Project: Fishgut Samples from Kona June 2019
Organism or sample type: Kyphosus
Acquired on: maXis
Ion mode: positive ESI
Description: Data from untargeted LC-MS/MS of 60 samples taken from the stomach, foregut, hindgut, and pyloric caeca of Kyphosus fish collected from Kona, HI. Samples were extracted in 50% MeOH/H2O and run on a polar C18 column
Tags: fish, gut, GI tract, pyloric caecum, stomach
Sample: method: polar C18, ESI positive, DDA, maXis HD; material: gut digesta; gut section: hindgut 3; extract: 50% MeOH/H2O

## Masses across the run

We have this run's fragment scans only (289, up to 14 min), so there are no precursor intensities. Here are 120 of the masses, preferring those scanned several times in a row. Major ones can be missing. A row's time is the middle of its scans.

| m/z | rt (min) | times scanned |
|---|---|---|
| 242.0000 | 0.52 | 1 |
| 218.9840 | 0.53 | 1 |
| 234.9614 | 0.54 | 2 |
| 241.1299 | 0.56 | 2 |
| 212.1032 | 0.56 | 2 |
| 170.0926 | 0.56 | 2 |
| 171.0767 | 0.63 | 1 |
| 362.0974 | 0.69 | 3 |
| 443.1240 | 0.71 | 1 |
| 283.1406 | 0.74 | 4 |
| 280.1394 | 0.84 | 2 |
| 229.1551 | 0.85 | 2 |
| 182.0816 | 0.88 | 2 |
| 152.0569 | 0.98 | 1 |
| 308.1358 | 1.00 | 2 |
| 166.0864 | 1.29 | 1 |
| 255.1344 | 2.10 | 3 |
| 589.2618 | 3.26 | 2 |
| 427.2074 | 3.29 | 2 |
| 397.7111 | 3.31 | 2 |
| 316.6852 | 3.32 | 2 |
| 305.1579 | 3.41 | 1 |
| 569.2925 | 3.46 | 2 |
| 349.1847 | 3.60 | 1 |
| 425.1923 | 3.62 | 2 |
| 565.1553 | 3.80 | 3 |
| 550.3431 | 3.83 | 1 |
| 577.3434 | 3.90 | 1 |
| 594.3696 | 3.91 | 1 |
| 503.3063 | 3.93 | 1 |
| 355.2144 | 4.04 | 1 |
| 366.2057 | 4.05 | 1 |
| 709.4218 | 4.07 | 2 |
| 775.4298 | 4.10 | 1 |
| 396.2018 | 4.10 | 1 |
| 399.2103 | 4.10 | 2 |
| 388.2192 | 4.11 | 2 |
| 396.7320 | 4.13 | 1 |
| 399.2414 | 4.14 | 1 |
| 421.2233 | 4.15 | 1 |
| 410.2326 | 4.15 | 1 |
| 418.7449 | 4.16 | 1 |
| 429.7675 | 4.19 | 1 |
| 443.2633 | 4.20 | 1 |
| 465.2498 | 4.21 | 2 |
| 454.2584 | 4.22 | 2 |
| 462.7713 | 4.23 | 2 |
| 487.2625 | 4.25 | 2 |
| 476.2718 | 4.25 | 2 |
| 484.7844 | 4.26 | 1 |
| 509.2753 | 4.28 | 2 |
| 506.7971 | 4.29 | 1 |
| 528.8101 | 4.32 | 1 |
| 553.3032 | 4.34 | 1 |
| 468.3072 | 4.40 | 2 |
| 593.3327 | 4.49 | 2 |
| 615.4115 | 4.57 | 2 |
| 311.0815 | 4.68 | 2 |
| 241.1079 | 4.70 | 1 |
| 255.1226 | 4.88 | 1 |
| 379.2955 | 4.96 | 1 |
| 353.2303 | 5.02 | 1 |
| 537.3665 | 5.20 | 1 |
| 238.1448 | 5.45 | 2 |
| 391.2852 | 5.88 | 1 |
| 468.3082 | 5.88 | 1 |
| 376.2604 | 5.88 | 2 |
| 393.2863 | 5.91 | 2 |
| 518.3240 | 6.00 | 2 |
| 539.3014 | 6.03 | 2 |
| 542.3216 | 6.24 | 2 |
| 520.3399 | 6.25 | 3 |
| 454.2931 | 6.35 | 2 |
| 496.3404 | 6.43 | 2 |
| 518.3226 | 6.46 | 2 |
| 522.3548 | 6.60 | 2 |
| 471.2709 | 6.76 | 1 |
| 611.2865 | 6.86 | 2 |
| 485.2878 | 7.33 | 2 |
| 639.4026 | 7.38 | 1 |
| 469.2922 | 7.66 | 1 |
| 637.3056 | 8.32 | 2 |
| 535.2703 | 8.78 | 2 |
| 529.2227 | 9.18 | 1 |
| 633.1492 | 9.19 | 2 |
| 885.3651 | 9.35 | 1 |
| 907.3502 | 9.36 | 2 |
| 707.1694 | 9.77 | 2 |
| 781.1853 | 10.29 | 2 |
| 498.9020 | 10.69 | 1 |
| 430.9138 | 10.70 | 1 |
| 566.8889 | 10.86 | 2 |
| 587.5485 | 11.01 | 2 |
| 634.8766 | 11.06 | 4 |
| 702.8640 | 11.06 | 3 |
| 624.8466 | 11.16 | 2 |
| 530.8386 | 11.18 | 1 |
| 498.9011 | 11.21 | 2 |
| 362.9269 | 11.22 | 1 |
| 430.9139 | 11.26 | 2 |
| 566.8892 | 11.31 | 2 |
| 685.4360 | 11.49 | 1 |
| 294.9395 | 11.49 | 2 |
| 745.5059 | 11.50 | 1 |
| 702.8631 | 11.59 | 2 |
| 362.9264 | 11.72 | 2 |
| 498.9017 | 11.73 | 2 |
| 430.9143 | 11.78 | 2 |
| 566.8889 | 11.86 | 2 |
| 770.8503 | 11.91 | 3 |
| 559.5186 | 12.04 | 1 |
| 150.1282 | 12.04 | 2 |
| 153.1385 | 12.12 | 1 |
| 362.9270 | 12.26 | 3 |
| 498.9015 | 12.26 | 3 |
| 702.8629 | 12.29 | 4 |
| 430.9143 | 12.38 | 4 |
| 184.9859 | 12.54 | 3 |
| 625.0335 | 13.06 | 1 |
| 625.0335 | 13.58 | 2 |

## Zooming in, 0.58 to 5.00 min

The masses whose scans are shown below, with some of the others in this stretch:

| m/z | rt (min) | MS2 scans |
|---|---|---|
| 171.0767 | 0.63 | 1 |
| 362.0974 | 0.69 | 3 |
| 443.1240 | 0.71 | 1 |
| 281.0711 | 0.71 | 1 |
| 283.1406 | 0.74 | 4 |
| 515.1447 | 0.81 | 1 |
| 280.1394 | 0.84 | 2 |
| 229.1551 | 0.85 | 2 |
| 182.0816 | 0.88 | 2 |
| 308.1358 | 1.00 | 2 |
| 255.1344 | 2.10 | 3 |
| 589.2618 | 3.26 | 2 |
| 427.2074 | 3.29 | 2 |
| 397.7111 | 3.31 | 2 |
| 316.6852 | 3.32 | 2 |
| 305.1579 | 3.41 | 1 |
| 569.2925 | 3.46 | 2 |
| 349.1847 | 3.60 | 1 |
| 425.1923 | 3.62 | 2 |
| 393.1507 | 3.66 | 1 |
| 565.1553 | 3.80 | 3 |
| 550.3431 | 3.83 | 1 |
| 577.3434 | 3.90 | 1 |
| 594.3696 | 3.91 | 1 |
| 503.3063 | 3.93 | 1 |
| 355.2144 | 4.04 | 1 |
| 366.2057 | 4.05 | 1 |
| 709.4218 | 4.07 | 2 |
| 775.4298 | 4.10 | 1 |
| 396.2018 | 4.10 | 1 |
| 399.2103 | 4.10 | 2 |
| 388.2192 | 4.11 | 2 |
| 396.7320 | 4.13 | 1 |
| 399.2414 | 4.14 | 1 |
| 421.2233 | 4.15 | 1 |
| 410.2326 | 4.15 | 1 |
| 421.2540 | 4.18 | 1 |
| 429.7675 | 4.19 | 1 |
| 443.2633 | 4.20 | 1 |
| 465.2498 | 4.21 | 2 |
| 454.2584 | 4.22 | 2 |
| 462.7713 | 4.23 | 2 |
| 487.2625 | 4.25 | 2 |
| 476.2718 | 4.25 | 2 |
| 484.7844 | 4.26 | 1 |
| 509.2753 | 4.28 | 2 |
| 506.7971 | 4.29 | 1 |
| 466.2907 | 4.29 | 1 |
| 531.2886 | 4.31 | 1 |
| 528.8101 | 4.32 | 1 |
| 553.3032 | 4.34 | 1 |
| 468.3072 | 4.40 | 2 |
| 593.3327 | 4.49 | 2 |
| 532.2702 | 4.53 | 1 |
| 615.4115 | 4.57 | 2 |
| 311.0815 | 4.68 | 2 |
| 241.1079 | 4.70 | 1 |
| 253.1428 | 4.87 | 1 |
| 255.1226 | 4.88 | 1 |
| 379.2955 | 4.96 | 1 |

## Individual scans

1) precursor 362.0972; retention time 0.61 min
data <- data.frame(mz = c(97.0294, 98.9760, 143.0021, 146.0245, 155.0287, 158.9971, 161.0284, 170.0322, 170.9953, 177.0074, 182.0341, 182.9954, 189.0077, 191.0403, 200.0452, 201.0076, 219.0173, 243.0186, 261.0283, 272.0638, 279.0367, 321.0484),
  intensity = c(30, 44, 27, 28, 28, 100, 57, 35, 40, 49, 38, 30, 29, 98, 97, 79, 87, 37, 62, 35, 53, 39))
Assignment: Neutral losses: C6H10O5 to 200.0452, C6H12O6 to 182.0341. Formula: undetermined. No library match.

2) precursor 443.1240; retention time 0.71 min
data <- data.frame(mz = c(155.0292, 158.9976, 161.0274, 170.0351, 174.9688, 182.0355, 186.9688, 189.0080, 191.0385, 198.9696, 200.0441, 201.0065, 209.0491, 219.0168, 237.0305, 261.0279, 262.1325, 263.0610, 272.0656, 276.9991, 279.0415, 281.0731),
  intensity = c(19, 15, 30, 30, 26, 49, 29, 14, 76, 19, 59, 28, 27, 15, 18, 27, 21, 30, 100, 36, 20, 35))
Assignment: Likely metal adduct ion. (p = 0.52)

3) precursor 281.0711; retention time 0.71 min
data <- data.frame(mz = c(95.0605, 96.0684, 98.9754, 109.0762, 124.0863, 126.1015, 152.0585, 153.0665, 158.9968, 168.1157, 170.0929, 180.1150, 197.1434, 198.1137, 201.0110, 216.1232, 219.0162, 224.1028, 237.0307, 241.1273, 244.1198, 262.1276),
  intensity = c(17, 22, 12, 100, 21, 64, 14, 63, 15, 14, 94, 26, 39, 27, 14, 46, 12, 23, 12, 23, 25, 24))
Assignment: Low-mass fragments fit 124.0863 C6H10N3+, 109.0762 C6H9N2+, 95.0605 C5H7N2+. Formula: undetermined. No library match.

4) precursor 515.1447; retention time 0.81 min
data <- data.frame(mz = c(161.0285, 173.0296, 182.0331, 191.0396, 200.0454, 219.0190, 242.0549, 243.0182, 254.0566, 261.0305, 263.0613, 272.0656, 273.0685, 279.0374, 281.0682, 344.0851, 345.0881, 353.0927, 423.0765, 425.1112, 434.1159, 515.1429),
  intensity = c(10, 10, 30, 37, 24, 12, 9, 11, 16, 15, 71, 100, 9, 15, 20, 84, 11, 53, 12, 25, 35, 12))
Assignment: Likely metal adduct ion. (p = 0.56)

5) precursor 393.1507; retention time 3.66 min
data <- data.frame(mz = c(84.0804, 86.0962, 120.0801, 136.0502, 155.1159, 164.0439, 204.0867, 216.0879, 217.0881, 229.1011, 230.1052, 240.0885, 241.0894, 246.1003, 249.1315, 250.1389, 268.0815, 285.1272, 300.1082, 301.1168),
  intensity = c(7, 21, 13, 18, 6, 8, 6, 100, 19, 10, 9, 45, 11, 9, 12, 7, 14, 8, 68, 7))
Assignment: [M+H]+ of C16H20N6O6; best candidate, uncertain: COC(=O)NC(C(=O)OC)C(O)Cc1c(C)nc2n(C)c3nc[nH]c3c(=O)n12. (p = 0.63).
Candidates for C16H20N6O6 [M+H]+, with the chance of each: COC(=O)NC(C(=O)OC)C(O)Cc1c(C)nc2n(C)c3nc[nH]c3c(=O)n12, p=0.63; COC(=O)NC(CC(O)c1c(C)nc2n(C)c3nc[nH]c3c(=O)n12)C(=O)OC (in silico), p=0.03; something else, p=0.34
Fragment ions: 84.0804 C5H10N+; 86.0962 C5H12N+; 120.0801 C8H10N+; 136.0502 C6H6N3O+; 204.0867 C8H14NO5+; 240.0885 C12H10N5O+; 268.0815 C12H14NO6+; 300.1082 C14H14N5O3+ (loss of C2H7NO3)

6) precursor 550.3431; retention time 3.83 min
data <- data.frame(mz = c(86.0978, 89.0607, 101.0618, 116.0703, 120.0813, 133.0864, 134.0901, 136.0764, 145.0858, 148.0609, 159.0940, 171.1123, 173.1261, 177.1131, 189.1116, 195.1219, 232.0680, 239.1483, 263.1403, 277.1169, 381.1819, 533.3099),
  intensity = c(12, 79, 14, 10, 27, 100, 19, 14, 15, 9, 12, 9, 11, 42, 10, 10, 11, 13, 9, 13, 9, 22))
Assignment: Best ion formula, uncertain: C23H52NO13+. (p = 0.68).
Fragment ions: 89.0607 C4H9O2+; 133.0864 C6H13O3+; 145.0858 C7H13O3+; 177.1131 C8H17O4+; 189.1116 C9H17O4+; 195.1219 C8H19O5+; 239.1483 C10H23O6+

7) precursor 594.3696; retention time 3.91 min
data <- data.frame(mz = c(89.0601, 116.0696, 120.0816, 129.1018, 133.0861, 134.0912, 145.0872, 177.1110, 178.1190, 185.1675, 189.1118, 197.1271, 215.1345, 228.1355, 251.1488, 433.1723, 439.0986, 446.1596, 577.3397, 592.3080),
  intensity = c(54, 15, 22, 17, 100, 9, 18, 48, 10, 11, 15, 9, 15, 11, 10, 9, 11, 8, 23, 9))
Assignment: Low-mass fragments fit 133.0861 C6H13O3+, 120.0816 C8H10N+, 89.0601 C4H9O2+. Possible markers: 133.0861 (polyethylene glycol unit), 120.0816 (phenylalanine immonium), 89.0601 (polyethylene glycol unit). Formula: undetermined. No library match.

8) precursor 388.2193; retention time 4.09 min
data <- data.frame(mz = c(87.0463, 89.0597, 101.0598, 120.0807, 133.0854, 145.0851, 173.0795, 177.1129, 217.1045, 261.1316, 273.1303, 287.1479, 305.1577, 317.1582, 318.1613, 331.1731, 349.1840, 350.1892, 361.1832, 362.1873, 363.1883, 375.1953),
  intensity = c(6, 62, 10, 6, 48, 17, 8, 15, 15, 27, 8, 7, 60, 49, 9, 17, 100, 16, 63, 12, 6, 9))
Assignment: Low-mass fragments fit 120.0807 C8H10N+, 101.0598 C5H9O2+, 89.0597 C4H9O2+. Possible markers: 89.0597 (polyethylene glycol unit). Formula: undetermined. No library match.

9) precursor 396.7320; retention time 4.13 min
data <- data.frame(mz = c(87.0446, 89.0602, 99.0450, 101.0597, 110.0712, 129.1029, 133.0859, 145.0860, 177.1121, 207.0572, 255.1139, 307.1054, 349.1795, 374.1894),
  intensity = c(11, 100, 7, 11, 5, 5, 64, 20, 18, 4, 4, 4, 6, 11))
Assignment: Low-mass fragments fit 145.0860 C7H13O3+, 110.0712 C5H8N3+, 101.0597 C5H9O2+, 99.0450 C5H7O2+, 89.0602 C4H9O2+, 87.0446 C4H7O2+. Possible markers: 89.0602 (polyethylene glycol unit). Formula: undetermined. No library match.

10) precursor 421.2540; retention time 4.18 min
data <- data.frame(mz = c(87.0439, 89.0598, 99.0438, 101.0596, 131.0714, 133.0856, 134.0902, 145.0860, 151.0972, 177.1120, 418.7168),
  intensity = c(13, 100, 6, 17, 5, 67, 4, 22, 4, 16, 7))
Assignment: Low-mass fragments fit 145.0860 C7H13O3+, 89.0598 C4H9O2+, 87.0439 C4H7O2+. Possible markers: 89.0598 (polyethylene glycol unit). Ranked ion formulas (unconfirmed): C19H37N2O8+, score 0.34. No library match.

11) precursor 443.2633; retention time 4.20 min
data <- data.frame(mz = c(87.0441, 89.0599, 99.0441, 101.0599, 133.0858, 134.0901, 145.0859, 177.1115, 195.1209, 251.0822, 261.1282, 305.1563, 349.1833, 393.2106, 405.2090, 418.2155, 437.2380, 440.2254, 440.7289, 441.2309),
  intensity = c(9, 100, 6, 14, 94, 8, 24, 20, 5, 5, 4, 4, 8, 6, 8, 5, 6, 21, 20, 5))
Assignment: Ranked ion formulas (unconfirmed): C23H39O8+, score 0.51. Top candidate: [M+H]+ of C23H38O8. If C23H39O8+: fragment formulas: 177.1115 C8H17O4+, 145.0859 C7H13O3+, 133.0858 C6H13O3+, 101.0599 C5H9O2+, 99.0441 C5H7O2+, 89.0599 C4H9O2+, 87.0441 C4H7O2+. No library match.

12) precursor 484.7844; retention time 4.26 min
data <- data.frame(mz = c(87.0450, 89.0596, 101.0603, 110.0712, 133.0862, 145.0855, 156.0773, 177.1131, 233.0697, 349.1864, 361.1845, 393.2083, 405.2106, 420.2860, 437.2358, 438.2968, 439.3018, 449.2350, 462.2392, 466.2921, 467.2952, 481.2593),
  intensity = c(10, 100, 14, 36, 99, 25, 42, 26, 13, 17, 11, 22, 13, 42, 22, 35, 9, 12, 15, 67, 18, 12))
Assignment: Low-mass fragments fit 133.0862 C6H13O3+, 110.0712 C5H8N3+, 101.0603 C5H9O2+, 89.0596 C4H9O2+. Possible markers: 133.0862 (polyethylene glycol unit), 110.0712 (histidine immonium), 89.0596 (polyethylene glycol unit). Formula: undetermined. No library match.

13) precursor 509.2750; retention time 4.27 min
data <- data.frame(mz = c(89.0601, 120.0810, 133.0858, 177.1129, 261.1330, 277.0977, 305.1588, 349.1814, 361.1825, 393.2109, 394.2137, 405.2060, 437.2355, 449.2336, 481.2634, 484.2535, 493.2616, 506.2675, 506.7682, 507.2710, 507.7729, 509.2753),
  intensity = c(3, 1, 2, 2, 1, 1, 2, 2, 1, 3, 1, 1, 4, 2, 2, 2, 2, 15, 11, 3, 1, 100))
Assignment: Low-mass fragments fit 120.0810 C8H10N+, 89.0601 C4H9O2+. Possible markers: 89.0601 (polyethylene glycol unit). Formula: undetermined. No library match.

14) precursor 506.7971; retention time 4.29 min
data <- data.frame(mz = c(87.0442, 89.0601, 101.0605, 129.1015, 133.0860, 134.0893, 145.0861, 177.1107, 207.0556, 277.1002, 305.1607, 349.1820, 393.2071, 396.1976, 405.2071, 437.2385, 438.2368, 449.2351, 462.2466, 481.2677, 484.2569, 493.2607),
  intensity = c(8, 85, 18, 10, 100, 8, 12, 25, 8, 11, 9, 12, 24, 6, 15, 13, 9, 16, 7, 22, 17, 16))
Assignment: Low-mass fragments fit 145.0861 C7H13O3+, 133.0860 C6H13O3+, 101.0605 C5H9O2+, 89.0601 C4H9O2+, 87.0442 C4H7O2+. Possible markers: 133.0860 (polyethylene glycol unit), 89.0601 (polyethylene glycol unit). Formula: undetermined. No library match.

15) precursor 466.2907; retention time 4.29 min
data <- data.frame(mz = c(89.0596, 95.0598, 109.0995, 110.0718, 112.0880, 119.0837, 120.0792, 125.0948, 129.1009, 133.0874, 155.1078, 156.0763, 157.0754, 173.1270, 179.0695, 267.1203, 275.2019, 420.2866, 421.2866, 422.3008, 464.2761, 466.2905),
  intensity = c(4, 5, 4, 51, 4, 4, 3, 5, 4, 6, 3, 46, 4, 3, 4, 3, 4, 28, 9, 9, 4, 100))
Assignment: Best ion formula, uncertain: C24H40N3O6+. (p = 0.69).
Fragment ions: 95.0598 C5H7N2+; 110.0718 C5H8N3+; 156.0763 C6H10N3O2+; 157.0754 C10H9N2+; 275.2019 C18H27O2+; 420.2866 C23H38N3O4+ (loss of CH2O2); 422.3008 C23H40N3O4+ (loss of CO2); 466.2905 C24H40N3O6+ precursor

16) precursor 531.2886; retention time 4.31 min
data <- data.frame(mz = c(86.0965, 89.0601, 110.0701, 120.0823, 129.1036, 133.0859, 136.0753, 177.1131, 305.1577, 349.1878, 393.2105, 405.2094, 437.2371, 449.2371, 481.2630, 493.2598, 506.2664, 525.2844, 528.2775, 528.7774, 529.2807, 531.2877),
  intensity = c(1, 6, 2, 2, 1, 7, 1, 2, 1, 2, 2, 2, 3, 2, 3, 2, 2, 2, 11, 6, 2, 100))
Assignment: Low-mass fragments fit 89.0601 C4H9O2+, 86.0965 C5H12N+. Possible markers: 89.0601 (polyethylene glycol unit). Formula: undetermined. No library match.

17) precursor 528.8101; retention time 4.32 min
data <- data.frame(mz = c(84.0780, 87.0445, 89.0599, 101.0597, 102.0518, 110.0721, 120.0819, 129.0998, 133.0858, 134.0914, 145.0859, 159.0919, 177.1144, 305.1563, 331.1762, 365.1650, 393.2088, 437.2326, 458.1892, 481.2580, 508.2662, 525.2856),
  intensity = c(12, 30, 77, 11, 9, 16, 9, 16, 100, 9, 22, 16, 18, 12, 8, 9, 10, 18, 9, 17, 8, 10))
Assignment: Low-mass fragments fit 159.0919 C10H11N2+, 89.0599 C4H9O2+, 87.0445 C4H7O2+. Possible markers: 159.0919 (tryptophan immonium), 89.0599 (polyethylene glycol unit). Formula: undetermined. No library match.

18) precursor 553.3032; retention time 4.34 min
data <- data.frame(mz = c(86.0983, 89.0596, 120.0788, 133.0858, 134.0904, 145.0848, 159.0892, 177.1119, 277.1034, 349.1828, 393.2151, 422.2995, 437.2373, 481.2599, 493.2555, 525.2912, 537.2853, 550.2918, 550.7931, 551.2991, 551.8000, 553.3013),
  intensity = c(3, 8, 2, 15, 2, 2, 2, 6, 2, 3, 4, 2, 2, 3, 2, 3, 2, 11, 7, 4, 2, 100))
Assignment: Low-mass fragments fit 89.0596 C4H9O2+. Possible markers: 89.0596 (polyethylene glycol unit). Formula: undetermined. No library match.

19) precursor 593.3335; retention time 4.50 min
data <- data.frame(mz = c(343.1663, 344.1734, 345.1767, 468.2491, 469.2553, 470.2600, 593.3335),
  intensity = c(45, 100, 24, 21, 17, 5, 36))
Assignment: Ion C33H45N4O6+, likely [M+H]+ of C33H44N4O6; structure open. (p = 0.74). Likely class: Tetrapyrroles and derivatives.
Candidates for C33H44N4O6 [M+H]+, with the chance of each: CCC1=C(C)C(Cc2[nH]c(C=C3N=C(CC4NC(=O)C(C)C4CC)C(C)=C3CCC(=O)O)c(CCC(=O)O)c2C)NC1=O (in silico), p=0.16; something else, p=0.84
Fragment ions: 343.1663 C19H23N2O4+; 344.1734 C19H24N2O4+•; 468.2491 C26H34N3O5+; 469.2553 C26H35N3O5+•; 593.3335 C33H45N4O6+ precursor

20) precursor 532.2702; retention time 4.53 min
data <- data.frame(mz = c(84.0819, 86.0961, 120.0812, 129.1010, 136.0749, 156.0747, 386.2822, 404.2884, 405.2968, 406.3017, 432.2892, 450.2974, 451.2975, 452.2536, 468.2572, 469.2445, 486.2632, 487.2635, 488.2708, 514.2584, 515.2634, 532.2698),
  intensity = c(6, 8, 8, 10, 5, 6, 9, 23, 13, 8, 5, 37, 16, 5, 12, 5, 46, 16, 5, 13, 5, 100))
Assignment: Neutral losses: H2O to 514.2584. Low-mass fragments fit 120.0812 C8H10N+, 86.0961 C5H12N+. Possible markers: 120.0812 (phenylalanine immonium), 86.0961 (leucine or isoleucine immonium). Formula: undetermined. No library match.

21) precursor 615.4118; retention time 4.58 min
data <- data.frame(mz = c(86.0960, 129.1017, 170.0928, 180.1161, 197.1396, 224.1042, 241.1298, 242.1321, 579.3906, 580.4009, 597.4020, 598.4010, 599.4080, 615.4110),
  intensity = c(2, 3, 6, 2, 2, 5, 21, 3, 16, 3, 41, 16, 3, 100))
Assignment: [M+H]+ of C34H54N4O6; best candidate, uncertain: CC(CCC(=O)O)C1CCC2C3C(O)CC4CC(NCCC(=O)NC(Cc5cncn5C)C(=O)O)CCC4(C)C3CCC12C. (p = 0.54). Likely class: Steroids and steroid derivatives.
Candidates for C34H54N4O6 [M+H]+, with the chance of each: CC(CCC(=O)O)C1CCC2C3C(O)CC4CC(NCCC(=O)NC(Cc5cncn5C)C(=O)O)CCC4(C)C3CCC12C, p=0.54; CC(CCC(=O)NCCC(=O)NC(Cc1cncn1C)C(=O)O)C1CCC2C3CCC4CC(O)CCC4(C)C3CC(O)C12C (in silico), p=0.06; something else, p=0.40
Fragment ions: 86.0960 C5H12N+; 129.1017 C6H13N2O+; 170.0928 C7H12N3O2+; 197.1396 C9H17N4O+; 241.1298 C10H17N4O3+; 579.3906 C34H51N4O4+ (loss of 2 H2O); 597.4020 C34H53N4O5+ (loss of H2O); 615.4110 C34H55N4O6+ precursor

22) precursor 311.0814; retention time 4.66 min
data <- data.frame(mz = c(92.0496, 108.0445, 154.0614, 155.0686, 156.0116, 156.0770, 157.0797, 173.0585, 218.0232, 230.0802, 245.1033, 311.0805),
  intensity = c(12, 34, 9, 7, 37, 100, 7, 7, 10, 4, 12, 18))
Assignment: [M+H]+ of C12H14N4O4S, probably Sulfadimethoxine, COc1cc(NS(=O)(=O)c2ccc(N)cc2)nc(OC)n1. (p = 0.79). Likely class: Benzene and substituted derivatives.
Candidates for C12H14N4O4S [M+H]+, with the chance of each: Sulfadimethoxine, COc1cc(NS(=O)(=O)c2ccc(N)cc2)nc(OC)n1, p=0.79; sulphamoprine, COc1cc(OC)nc(NS(=O)(=O)c2ccc(N)cc2)n1, p=0.09; Sulfadoxine, COc1ncnc(NS(=O)(=O)c2ccc(N)cc2)c1OC, p=0.05; something else, p=0.07
Fragment ions: 92.0496 C6H6N+; 108.0445 C6H6NO+; 154.0614 C6H8N3O2+; 156.0116 C6H6NO2S+; 156.0770 C6H10N3O2+; 218.0232 C6H8N3O4S+ (loss of C6H7N); 245.1033 C12H13N4O2+ (loss of H2O2S); 311.0805 C12H15N4O4S+ precursor

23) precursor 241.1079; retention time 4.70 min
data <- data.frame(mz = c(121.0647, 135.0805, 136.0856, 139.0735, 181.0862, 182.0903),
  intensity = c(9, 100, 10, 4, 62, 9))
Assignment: Ion C12H17O5+, likely [M+H]+ of C12H16O5; structure open. (p = 0.89).
Candidates for C12H16O5 [M+H]+, with the chance of each: 3,4-dimethyl-5-carboxyethyl-2-furanpropanoic acid, Cc1c(CCC(=O)O)oc(CCC(=O)O)c1C, p=0.44; 2-(2-carboxyethyl)-4,5-diethylfuran-3-carboxylic acid, CCc1oc(CCC(=O)O)c(C(=O)O)c1CC, p=0.11; CC1=C(CCC(=O)O)C(=O)C(CC(=O)O)CC1, p=0.07; 3-methyl-5-carboxypropyl-2-furanpropanoic acid, Cc1cc(CCCC(=O)O)oc1CCC(=O)O, p=0.05; 4-[2-(2-carboxyethyl)-4-methylfuran-3-yl]butanoic acid, Cc1coc(CCC(=O)O)c1CCCC(=O)O, p=0.04; something else, p=0.29
Fragment ions: 121.0647 C8H9O+; 135.0805 C9H11O+; 181.0862 C10H13O3+ (loss of C2H4O2)

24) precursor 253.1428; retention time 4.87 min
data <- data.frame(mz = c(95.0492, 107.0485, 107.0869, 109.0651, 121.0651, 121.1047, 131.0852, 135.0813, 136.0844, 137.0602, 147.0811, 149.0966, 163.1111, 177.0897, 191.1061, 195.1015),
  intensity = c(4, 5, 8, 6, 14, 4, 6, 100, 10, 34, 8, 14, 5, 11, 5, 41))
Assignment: Best ion formula, uncertain: C14H21O4+. (p = 0.50).
Fragment ions: 95.0492 C6H7O+; 107.0485 C7H7O+; 109.0651 C7H9O+; 121.0651 C8H9O+; 131.0852 C10H11+; 135.0813 C9H11O+; 137.0602 C8H9O2+; 147.0811 C10H11O+; 149.0966 C10H13O+; 163.1111 C11H15O+ (loss of C3H6O3); 191.1061 C12H15O2+ (loss of C2H6O2); 195.1015 C11H15O3+ (loss of C3H6O)

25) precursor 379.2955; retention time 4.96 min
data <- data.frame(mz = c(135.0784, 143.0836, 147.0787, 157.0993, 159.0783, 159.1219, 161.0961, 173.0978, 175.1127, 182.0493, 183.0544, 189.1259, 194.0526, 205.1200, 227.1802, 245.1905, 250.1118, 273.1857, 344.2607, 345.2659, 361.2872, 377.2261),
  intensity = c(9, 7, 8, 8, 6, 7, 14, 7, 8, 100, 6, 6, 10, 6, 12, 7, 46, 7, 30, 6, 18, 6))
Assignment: Ion formula C22H39N2O3+; adduct and structure open. This scan alone may not settle the call. Some main peaks are unassigned, so the spectrum may be mixed.

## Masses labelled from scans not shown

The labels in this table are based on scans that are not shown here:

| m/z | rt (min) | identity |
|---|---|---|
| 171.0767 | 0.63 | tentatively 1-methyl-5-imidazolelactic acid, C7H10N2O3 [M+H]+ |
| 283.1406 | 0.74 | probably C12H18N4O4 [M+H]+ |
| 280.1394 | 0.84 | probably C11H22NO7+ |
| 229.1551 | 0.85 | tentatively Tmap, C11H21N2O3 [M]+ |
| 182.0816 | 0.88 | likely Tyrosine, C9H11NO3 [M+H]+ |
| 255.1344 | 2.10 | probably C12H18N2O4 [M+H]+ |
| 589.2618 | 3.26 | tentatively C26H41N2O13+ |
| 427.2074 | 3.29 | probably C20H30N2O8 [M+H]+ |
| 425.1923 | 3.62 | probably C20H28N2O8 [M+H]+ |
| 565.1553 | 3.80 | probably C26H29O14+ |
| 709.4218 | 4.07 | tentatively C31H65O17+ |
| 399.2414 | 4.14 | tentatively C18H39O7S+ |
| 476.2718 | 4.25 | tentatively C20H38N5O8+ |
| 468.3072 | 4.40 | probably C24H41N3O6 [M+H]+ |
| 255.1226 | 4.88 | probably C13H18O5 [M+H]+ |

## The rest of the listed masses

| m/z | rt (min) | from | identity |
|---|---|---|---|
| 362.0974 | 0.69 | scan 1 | no label |
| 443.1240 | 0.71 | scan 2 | probably a metal adduct ion |
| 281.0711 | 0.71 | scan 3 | no label |
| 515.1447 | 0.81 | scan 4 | probably a metal adduct ion |
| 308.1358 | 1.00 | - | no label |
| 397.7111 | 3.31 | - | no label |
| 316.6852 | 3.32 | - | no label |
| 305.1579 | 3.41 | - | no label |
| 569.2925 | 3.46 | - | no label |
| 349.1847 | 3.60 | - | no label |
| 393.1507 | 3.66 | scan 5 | tentatively COC(=O)NC(C(=O)OC)C(O)Cc1c(C)nc2n(C)c3nc[nH]c3c(=O)n12, C16H20N6O6 [M+H]+ |
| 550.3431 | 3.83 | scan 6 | tentatively C23H52NO13+ |
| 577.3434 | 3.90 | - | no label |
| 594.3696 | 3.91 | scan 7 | no label |
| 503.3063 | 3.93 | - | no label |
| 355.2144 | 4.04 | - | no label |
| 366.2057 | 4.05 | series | probably a PEG-type polymer or detergent, in a series with steps of C2H4O |
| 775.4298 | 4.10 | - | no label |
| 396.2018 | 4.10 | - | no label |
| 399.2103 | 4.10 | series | probably a PEG-type polymer or detergent, in a series with steps of C2H4O |
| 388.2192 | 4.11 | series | probably a PEG-type polymer or detergent, in a series with steps of C2H4O |
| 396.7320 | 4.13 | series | probably a PEG-type polymer or detergent, in a series with steps of C2H4O |
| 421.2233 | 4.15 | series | probably a PEG-type polymer or detergent, in a series with steps of C2H4O |
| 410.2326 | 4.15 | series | probably a PEG-type polymer or detergent, in a series with steps of C2H4O |
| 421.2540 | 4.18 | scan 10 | no label |
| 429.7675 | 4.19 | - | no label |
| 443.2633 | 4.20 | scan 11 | no label |
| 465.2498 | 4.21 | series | probably a PEG-type polymer or detergent, in a series with steps of C2H4O |
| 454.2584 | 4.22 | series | probably a PEG-type polymer or detergent, in a series with steps of C2H4O |
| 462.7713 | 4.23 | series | probably a PEG-type polymer or detergent, in a series with steps of C2H4O |
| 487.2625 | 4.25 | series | probably a PEG-type polymer or detergent, in a series with steps of C2H4O |
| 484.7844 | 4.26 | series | probably a PEG-type polymer or detergent, in a series with steps of C2H4O |
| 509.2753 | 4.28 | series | probably a PEG-type polymer or detergent, in a series with steps of C2H4O |
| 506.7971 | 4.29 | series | probably a PEG-type polymer or detergent, in a series with steps of C2H4O |
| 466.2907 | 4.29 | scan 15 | tentatively C24H40N3O6+ |
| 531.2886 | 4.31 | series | probably a PEG-type polymer or detergent, in a series with steps of C2H4O |
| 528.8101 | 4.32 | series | probably a PEG-type polymer or detergent, in a series with steps of C2H4O |
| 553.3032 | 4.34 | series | probably a PEG-type polymer or detergent, in a series with steps of C2H4O |
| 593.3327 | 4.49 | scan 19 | probably C33H44N4O6 [M+H]+ |
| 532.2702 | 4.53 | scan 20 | no label |
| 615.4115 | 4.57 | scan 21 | tentatively CC(CCC(=O)O)C1CCC2C3C(O)CC4CC(NCCC(=O)NC(Cc5cncn5C)C(=O)O)CCC4(C)C3CCC12C, C34H54N4O6 [M+H]+ |
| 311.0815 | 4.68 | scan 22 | likely Sulfadimethoxine, C12H14N4O4S [M+H]+, often an added standard |
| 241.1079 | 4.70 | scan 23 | probably C12H16O5 [M+H]+ |
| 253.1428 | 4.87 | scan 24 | tentatively C14H21O4+ |
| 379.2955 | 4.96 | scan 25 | probably C22H39N2O3+ (the spectrum may be mixed) |